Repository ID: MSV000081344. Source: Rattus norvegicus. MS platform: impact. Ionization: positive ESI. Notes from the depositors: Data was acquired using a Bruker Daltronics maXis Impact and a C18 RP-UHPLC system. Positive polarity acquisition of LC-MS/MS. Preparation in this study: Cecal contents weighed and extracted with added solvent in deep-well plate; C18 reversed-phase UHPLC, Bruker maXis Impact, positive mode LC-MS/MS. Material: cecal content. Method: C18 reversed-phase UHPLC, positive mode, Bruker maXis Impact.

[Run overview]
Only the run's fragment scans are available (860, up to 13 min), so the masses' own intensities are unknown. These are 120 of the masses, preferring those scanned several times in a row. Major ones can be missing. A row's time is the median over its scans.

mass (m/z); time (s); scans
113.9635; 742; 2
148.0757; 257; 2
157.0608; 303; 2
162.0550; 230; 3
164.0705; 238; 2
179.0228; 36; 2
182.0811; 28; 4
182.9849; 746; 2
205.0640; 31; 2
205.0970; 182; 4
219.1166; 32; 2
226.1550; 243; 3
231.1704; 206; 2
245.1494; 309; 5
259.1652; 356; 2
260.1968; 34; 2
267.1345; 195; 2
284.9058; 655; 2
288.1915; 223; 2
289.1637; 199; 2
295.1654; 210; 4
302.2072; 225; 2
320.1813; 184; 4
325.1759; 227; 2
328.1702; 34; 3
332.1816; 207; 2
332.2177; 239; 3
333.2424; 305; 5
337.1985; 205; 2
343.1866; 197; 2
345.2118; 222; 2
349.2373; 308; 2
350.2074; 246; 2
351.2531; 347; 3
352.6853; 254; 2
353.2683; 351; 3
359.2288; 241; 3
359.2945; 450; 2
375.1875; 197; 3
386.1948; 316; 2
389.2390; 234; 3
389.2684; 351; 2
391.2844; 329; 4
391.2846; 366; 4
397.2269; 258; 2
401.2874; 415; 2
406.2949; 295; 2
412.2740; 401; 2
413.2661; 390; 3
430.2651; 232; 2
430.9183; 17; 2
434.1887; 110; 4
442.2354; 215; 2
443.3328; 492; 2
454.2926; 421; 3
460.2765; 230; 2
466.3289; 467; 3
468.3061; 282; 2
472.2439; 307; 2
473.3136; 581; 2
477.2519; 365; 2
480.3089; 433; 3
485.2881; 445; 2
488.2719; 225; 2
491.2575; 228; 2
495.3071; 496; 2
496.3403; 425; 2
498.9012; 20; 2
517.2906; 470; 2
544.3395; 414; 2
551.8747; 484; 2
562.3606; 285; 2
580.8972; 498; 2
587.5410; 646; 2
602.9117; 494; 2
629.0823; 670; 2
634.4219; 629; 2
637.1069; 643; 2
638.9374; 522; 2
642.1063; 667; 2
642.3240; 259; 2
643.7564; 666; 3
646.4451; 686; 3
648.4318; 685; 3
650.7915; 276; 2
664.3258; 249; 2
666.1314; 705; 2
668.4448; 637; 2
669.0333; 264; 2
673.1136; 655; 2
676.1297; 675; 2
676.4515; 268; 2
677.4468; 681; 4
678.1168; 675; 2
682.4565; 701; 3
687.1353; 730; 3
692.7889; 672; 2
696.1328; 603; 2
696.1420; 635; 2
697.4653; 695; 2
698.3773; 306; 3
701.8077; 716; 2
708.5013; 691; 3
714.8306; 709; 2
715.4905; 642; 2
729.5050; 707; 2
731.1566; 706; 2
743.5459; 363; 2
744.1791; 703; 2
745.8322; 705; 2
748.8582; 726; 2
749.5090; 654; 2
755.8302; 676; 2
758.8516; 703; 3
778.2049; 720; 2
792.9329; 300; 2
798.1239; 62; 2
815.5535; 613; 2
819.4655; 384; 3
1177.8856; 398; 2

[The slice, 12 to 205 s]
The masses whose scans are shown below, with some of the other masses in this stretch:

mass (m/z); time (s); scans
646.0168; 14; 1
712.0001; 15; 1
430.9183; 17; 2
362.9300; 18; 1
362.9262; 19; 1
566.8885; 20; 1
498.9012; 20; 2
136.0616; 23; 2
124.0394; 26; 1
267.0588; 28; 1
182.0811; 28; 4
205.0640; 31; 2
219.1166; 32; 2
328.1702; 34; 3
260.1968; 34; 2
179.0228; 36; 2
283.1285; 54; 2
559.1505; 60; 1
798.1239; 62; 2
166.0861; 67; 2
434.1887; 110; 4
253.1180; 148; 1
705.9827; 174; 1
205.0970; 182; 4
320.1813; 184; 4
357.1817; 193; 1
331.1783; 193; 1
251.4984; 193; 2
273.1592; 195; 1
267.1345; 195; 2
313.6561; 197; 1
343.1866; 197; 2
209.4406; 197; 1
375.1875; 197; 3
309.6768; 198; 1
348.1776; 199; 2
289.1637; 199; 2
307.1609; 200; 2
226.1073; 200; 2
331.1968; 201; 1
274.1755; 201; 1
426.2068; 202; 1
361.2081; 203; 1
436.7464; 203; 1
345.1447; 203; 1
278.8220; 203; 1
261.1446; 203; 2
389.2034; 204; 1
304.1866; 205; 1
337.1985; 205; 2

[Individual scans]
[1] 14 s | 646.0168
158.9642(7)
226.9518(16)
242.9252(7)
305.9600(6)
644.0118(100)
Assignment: Likely inorganic or metal-containing ion.

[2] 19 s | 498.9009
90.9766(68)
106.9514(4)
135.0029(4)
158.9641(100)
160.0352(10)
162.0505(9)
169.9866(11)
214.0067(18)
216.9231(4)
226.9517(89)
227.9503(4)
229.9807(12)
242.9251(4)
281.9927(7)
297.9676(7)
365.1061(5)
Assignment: Likely salt cluster ion.

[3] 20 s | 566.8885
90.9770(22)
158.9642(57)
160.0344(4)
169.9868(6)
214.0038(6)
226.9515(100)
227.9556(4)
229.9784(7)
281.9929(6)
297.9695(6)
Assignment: Likely salt cluster ion.

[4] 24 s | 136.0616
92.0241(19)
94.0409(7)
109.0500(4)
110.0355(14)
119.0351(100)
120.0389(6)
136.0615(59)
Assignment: [M+H]+, C5H5N5, Nc1ncnc2[nH]cnc12, Adenine [level 2]. (Organoheterocyclic compounds > Imidazopyrimidines).
Peaks: 92.0241: C4H2N3+; 94.0409: C4H4N3+; 109.0500: C4H5N4+; 119.0351: C5H3N4+; 136.0615: C5H6N5+ (precursor)

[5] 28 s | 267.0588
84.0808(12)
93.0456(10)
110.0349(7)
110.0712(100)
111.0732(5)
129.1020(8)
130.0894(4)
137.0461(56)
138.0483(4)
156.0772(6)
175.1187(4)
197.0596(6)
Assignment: Small ions: 137.0461 C5H5N4O+, 110.0349 C4H4N3O+, 84.0808 C5H10N+.

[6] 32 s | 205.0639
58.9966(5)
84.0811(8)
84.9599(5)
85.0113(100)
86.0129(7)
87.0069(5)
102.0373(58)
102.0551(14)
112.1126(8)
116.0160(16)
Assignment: Likely formula C7H12N2O3S ([M+H]+, ion C7H13N2O3S+). Class: Carboxylic acids and derivatives.
Peaks: 84.0811: C5H10N+; 85.0113: C4H5S+; 87.0069: C3H3O3+; 102.0373: C4H8NS+; 102.0551: C4H8NO2+; 116.0160: C4H6NOS+
Candidates for C7H12N2O3S [M+H]+, with the chance of each: 18% C=CSCC(N)C(=O)NCC(=O)O (in silico); 6% 2-[(2-methyl-1,3-thiazolidine-4-carbonyl)amino]acetic acid, CC1NC(C(=O)NCC(=O)O)CS1; 76% other

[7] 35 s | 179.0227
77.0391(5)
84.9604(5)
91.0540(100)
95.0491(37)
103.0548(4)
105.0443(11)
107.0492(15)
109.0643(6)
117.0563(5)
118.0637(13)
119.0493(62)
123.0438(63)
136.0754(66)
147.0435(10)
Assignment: Small ions: 105.0443 C6H5N2+.

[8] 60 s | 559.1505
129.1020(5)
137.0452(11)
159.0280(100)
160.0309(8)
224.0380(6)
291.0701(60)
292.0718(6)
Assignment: Ion formula C20H24N8NaO10+; adduct and structure open. Class: Purine nucleosides.
Peaks: 129.1020: C6H13N2O+

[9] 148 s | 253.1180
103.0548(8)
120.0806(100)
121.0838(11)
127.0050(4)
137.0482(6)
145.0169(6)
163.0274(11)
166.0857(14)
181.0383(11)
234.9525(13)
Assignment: Tentatively Ser-phe, NC(CO)C(=O)NC(Cc1ccccc1)C(=O)O or a related isomer (C12H16N2O4, [M+H]+). Class: Carboxylic acids and derivatives.
Peaks: 103.0548: C8H7+; 120.0806: C8H10N+; 166.0857: C9H12NO2+
Candidates for C12H16N2O4 [M+H]+, with the chance of each: 34% Ser-phe, NC(CO)C(=O)NC(Cc1ccccc1)C(=O)O; 66% other

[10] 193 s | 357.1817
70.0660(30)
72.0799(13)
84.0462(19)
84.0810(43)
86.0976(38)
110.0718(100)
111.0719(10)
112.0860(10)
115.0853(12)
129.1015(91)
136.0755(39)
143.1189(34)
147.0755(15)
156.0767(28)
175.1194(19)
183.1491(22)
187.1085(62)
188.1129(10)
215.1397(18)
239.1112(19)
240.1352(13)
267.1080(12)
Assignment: Small ions: 156.0767 C6H10N3O2+, 136.0755 C8H10NO+, 84.0810 C5H10N+.

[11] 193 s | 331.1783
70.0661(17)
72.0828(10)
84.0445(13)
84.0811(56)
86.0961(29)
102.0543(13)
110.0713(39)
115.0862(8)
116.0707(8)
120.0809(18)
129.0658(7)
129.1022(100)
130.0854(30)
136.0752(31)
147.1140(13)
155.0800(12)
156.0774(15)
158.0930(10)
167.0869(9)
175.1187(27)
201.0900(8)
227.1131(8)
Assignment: Small ions: 136.0752 C8H10NO+, 129.1022 C6H13N2O+, 129.0658 C5H9N2O2+, 120.0809 C8H10N+, 116.0707 C5H10NO2+, 115.0862 C5H11N2O+, 110.0713 C5H8N3+, 86.0961 C5H12N+, 84.0811 C5H10N+, 84.0445 C4H6NO+.

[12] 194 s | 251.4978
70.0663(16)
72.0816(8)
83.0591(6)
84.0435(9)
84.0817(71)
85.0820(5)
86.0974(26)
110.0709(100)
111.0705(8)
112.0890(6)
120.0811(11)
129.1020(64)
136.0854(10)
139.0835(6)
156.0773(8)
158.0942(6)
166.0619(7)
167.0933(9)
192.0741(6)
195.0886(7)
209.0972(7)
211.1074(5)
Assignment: No confident match or formula.

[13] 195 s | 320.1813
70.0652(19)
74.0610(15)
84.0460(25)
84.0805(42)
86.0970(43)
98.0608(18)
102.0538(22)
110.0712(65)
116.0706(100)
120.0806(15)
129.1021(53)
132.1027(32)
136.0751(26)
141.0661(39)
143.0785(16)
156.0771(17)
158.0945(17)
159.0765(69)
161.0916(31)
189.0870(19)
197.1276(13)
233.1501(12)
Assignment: Likely formula C13H25N3O6 ([M+H]+, ion C13H26N3O6+).
Peaks: 70.0652: C4H8N+; 74.0610: C3H8NO+; 84.0805: C5H10N+; 86.0970: C5H12N+; 98.0608: C5H8NO+; 110.0712: C5H8N3+; 116.0706: C5H10NO2+; 120.0806: C8H10N+; 129.1021: C6H13N2O+; 132.1027: C6H14NO2+; 136.0751: C8H10NO+; 141.0661: C6H9N2O2+; 156.0771: C6H10N3O2+; 159.0765: C6H11N2O3+; 161.0916: C6H13N2O3+; 189.0870: C7H13N2O4+; 197.1276: C10H17N2O2+; 233.1501: C10H21N2O4+
Candidates for C13H25N3O6 [M+H]+, with the chance of each: 8% Ser-Thr-Ile, CCC(C)C(NC(=O)C(NC(=O)C(N)CO)C(C)O)C(=O)O; 3% Ser-Thr-Leu, CC(C)CC(NC(=O)C(NC(=O)C(N)CO)C(C)O)C(=O)O; 89% other

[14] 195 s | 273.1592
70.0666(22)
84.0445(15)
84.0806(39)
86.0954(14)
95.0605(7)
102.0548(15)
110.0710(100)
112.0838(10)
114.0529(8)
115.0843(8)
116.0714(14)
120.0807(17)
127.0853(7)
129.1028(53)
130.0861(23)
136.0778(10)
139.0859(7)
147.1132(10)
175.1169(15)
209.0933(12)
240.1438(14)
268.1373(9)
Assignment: Small ions: 147.1132 C6H15N2O2+, 120.0807 C8H10N+, 110.0710 C5H8N3+, 102.0548 C4H8NO2+, 95.0605 C5H7N2+, 84.0806 C5H10N+, 84.0445 C4H6NO+.

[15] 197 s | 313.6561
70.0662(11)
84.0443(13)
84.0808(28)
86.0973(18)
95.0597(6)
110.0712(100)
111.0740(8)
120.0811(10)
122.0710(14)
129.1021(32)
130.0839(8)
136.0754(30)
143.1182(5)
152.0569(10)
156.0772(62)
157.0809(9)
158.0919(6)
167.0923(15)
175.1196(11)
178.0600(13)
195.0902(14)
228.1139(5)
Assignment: Small ions: 110.0712 C5H8N3+, 84.0808 C5H10N+, 84.0443 C4H6NO+.

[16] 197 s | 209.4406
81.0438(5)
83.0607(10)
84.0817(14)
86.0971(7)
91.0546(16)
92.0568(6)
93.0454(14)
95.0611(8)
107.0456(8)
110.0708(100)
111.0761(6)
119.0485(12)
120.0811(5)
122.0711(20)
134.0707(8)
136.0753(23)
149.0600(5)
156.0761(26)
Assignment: Not annotated.

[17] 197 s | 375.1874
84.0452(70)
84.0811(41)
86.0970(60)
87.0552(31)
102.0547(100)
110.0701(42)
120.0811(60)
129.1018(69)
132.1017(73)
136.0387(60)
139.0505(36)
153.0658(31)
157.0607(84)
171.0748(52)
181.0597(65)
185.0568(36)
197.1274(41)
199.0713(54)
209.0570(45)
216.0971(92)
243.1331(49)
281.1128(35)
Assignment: Likely formula C15H26N4O7 ([M+H]+, ion C15H27N4O7+).
Peaks: 84.0452: C4H6NO+; 84.0811: C5H10N+; 86.0970: C5H12N+; 87.0552: C3H7N2O+; 102.0547: C4H8NO2+; 120.0811: C8H10N+; 129.1018: C6H13N2O+; 132.1017: C6H14NO2+; 136.0387: C7H6NO2+; 139.0505: C6H7N2O2+; 153.0658: C7H9N2O2+; 157.0607: C6H9N2O3+; 197.1274: C10H17N2O2+; 199.0713: C8H11N2O4+; 216.0971: C8H14N3O4+; 243.1331: C11H19N2O4+; 281.1128: C13H17N2O5+
Candidates for C15H26N4O7 [M+H]+, with the chance of each: 13% Asn-Glu-Leu, CC(C)CC(NC(=O)C(CCC(=O)O)NC(=O)C(N)CC(N)=O)C(=O)O; 9% Asn-Glu-Ile, CCC(C)C(NC(=O)C(CCC(=O)O)NC(=O)C(N)CC(N)=O)C(=O)O; 78% other

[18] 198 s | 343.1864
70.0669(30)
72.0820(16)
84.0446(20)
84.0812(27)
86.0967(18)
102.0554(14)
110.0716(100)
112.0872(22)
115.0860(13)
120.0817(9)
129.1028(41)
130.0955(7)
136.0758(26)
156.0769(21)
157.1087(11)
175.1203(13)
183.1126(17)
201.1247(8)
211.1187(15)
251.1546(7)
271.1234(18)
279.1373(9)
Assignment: Small ions: 157.1087 C6H13N4O+, 156.0769 C6H10N3O2+, 136.0758 C8H10NO+, 115.0860 C5H11N2O+, 112.0872 C5H10N3+, 110.0716 C5H8N3+, 102.0554 C4H8NO2+, 86.0967 C5H12N+, 84.0812 C5H10N+, 84.0446 C4H6NO+.

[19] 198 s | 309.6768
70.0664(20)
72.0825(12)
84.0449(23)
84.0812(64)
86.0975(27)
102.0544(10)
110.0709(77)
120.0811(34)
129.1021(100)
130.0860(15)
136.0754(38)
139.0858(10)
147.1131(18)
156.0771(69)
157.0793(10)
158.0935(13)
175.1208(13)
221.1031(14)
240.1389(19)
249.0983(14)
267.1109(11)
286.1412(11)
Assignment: Small ions: 102.0544 C4H8NO2+, 84.0812 C5H10N+, 84.0449 C4H6NO+.

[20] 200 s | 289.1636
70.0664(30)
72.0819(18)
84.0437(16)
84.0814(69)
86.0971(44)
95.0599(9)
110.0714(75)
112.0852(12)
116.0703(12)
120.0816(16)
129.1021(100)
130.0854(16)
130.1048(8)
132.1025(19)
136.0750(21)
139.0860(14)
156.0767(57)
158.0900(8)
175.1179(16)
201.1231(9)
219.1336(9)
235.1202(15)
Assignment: Small ions: 156.0767 C6H10N3O2+, 129.1021 C6H13N2O+, 116.0703 C5H10NO2+, 110.0714 C5H8N3+, 95.0599 C5H7N2+.

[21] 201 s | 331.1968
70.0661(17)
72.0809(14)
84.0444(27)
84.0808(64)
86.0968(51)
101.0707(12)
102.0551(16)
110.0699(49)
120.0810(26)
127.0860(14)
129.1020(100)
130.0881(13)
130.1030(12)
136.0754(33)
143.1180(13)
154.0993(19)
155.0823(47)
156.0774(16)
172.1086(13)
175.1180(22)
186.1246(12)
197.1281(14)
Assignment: Small ions: 143.1180 C7H15N2O+, 136.0754 C8H10NO+, 129.1020 C6H13N2O+, 120.0810 C8H10N+, 102.0551 C4H8NO2+, 101.0707 C4H9N2O+, 86.0968 C5H12N+, 84.0808 C5H10N+, 84.0444 C4H6NO+, 72.0809 C4H10N+.

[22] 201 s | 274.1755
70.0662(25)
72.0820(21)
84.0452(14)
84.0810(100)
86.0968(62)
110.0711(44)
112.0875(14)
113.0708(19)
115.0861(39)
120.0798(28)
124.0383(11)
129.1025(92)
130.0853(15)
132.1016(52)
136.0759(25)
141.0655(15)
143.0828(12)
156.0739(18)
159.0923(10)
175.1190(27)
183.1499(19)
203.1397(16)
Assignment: Likely formula C12H23N3O4 ([M+H]+, ion C12H24N3O4+).
Peaks: 84.0452: C4H6NO+; 84.0810: C5H10N+; 86.0968: C5H12N+; 110.0711: C5H8N3+; 112.0875: C5H10N3+; 113.0708: C5H9N2O+; 115.0861: C5H11N2O+; 120.0798: C8H10N+; 124.0383: C6H6NO2+; 129.1025: C6H13N2O+; 130.0853: C6H12NO2+; 132.1016: C6H14NO2+; 136.0759: C8H10NO+; 141.0655: C6H9N2O2+; 159.0923: C10H11N2+; 183.1499: C10H19N2O+; 203.1397: C9H19N2O3+

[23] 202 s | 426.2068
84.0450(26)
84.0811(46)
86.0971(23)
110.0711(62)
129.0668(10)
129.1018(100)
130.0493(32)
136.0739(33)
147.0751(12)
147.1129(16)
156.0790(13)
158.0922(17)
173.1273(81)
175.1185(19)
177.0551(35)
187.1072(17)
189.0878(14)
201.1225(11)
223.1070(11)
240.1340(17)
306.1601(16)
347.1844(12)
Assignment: Small ions: 158.0922 C6H12N3O2+, 147.1129 C6H15N2O2+, 130.0493 C5H8NO3+, 129.1018 C6H13N2O+, 110.0711 C5H8N3+, 84.0811 C5H10N+.

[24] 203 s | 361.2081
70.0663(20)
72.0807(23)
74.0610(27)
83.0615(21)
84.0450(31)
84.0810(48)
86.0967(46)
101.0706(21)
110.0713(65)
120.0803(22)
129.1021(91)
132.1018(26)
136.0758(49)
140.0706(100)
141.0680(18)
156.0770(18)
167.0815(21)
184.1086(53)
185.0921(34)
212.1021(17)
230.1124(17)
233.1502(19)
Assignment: Likely formula C15H28N4O6 ([M+H]+, ion C15H29N4O6+).
Peaks: 72.0807: C4H10N+; 74.0610: C3H8NO+; 84.0450: C4H6NO+; 84.0810: C5H10N+; 86.0967: C5H12N+; 101.0706: C4H9N2O+; 110.0713: C5H8N3+; 120.0803: C8H10N+; 129.1021: C6H13N2O+; 132.1018: C6H14NO2+; 136.0758: C8H10NO+; 140.0706: C7H10NO2+; 156.0770: C6H10N3O2+; 167.0815: C8H11N2O2+; 184.1086: C8H14N3O2+; 185.0921: C8H13N2O3+; 212.1021: C9H14N3O3+; 233.1502: C10H21N2O4+

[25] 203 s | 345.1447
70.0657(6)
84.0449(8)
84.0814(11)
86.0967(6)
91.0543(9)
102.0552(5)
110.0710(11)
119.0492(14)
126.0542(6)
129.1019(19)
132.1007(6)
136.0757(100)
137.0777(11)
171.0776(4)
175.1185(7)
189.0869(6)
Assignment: Tentatively Tyr-Tyr, NC(Cc1ccc(O)cc1)C(=O)NC(Cc1ccc(O)cc1)C(=O)O or a related isomer (C18H20N2O5, [M+H]+). Class: Carboxylic acids and derivatives.
Peaks: 70.0657: C4H8N+; 84.0449: C4H6NO+; 84.0814: C5H10N+; 86.0967: C5H12N+; 91.0543: C7H7+; 102.0552: C4H8NO2+; 119.0492: C8H7O+; 126.0542: C6H8NO2+; 129.1019: C6H13N2O+; 136.0757: C8H10NO+; 189.0869: C7H13N2O4+

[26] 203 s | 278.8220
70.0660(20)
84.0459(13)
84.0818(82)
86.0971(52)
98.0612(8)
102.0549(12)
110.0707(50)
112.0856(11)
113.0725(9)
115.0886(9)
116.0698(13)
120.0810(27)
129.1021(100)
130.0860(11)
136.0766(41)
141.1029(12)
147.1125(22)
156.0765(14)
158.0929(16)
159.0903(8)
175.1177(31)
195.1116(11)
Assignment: No confident match or formula.

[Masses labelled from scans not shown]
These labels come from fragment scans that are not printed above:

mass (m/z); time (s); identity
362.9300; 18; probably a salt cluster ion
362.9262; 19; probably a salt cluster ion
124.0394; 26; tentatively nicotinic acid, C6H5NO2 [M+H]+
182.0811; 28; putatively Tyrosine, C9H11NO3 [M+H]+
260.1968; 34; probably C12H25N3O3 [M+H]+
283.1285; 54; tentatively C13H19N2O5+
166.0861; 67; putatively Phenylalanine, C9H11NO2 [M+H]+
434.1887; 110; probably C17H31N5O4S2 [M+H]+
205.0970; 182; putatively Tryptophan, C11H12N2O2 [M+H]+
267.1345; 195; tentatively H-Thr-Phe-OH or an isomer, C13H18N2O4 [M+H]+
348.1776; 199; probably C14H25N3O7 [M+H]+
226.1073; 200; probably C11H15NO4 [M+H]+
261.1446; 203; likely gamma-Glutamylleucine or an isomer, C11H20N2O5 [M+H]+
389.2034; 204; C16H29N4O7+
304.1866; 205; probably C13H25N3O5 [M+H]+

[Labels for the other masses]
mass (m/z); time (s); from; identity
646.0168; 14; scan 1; probably an inorganic or metal-containing ion
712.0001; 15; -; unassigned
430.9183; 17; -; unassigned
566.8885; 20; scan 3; probably a salt cluster ion
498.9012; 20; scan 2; probably a salt cluster ion
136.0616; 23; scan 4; putatively Adenine, C5H5N5 [M+H]+
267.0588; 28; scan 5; unassigned
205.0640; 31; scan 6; probably C7H12N2O3S [M+H]+
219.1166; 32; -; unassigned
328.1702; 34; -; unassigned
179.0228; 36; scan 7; unassigned
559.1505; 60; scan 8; C20H24N8NaO10+
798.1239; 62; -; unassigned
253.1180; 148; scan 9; tentatively Ser-phe or an isomer, C12H16N2O4 [M+H]+
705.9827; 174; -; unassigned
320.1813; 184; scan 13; probably C13H25N3O6 [M+H]+
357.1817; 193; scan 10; unassigned
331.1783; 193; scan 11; unassigned
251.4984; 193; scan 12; unassigned
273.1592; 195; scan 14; unassigned
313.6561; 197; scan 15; unassigned
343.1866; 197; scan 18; unassigned
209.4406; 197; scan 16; unassigned
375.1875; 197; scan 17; probably C15H26N4O7 [M+H]+
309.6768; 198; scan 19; unassigned
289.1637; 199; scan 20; unassigned
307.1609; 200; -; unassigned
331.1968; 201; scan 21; unassigned
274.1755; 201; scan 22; probably C12H23N3O4 [M+H]+
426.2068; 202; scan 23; unassigned
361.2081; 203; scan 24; probably C15H28N4O6 [M+H]+
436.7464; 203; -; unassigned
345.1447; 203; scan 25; tentatively Tyr-Tyr or an isomer, C18H20N2O5 [M+H]+
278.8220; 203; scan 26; unassigned
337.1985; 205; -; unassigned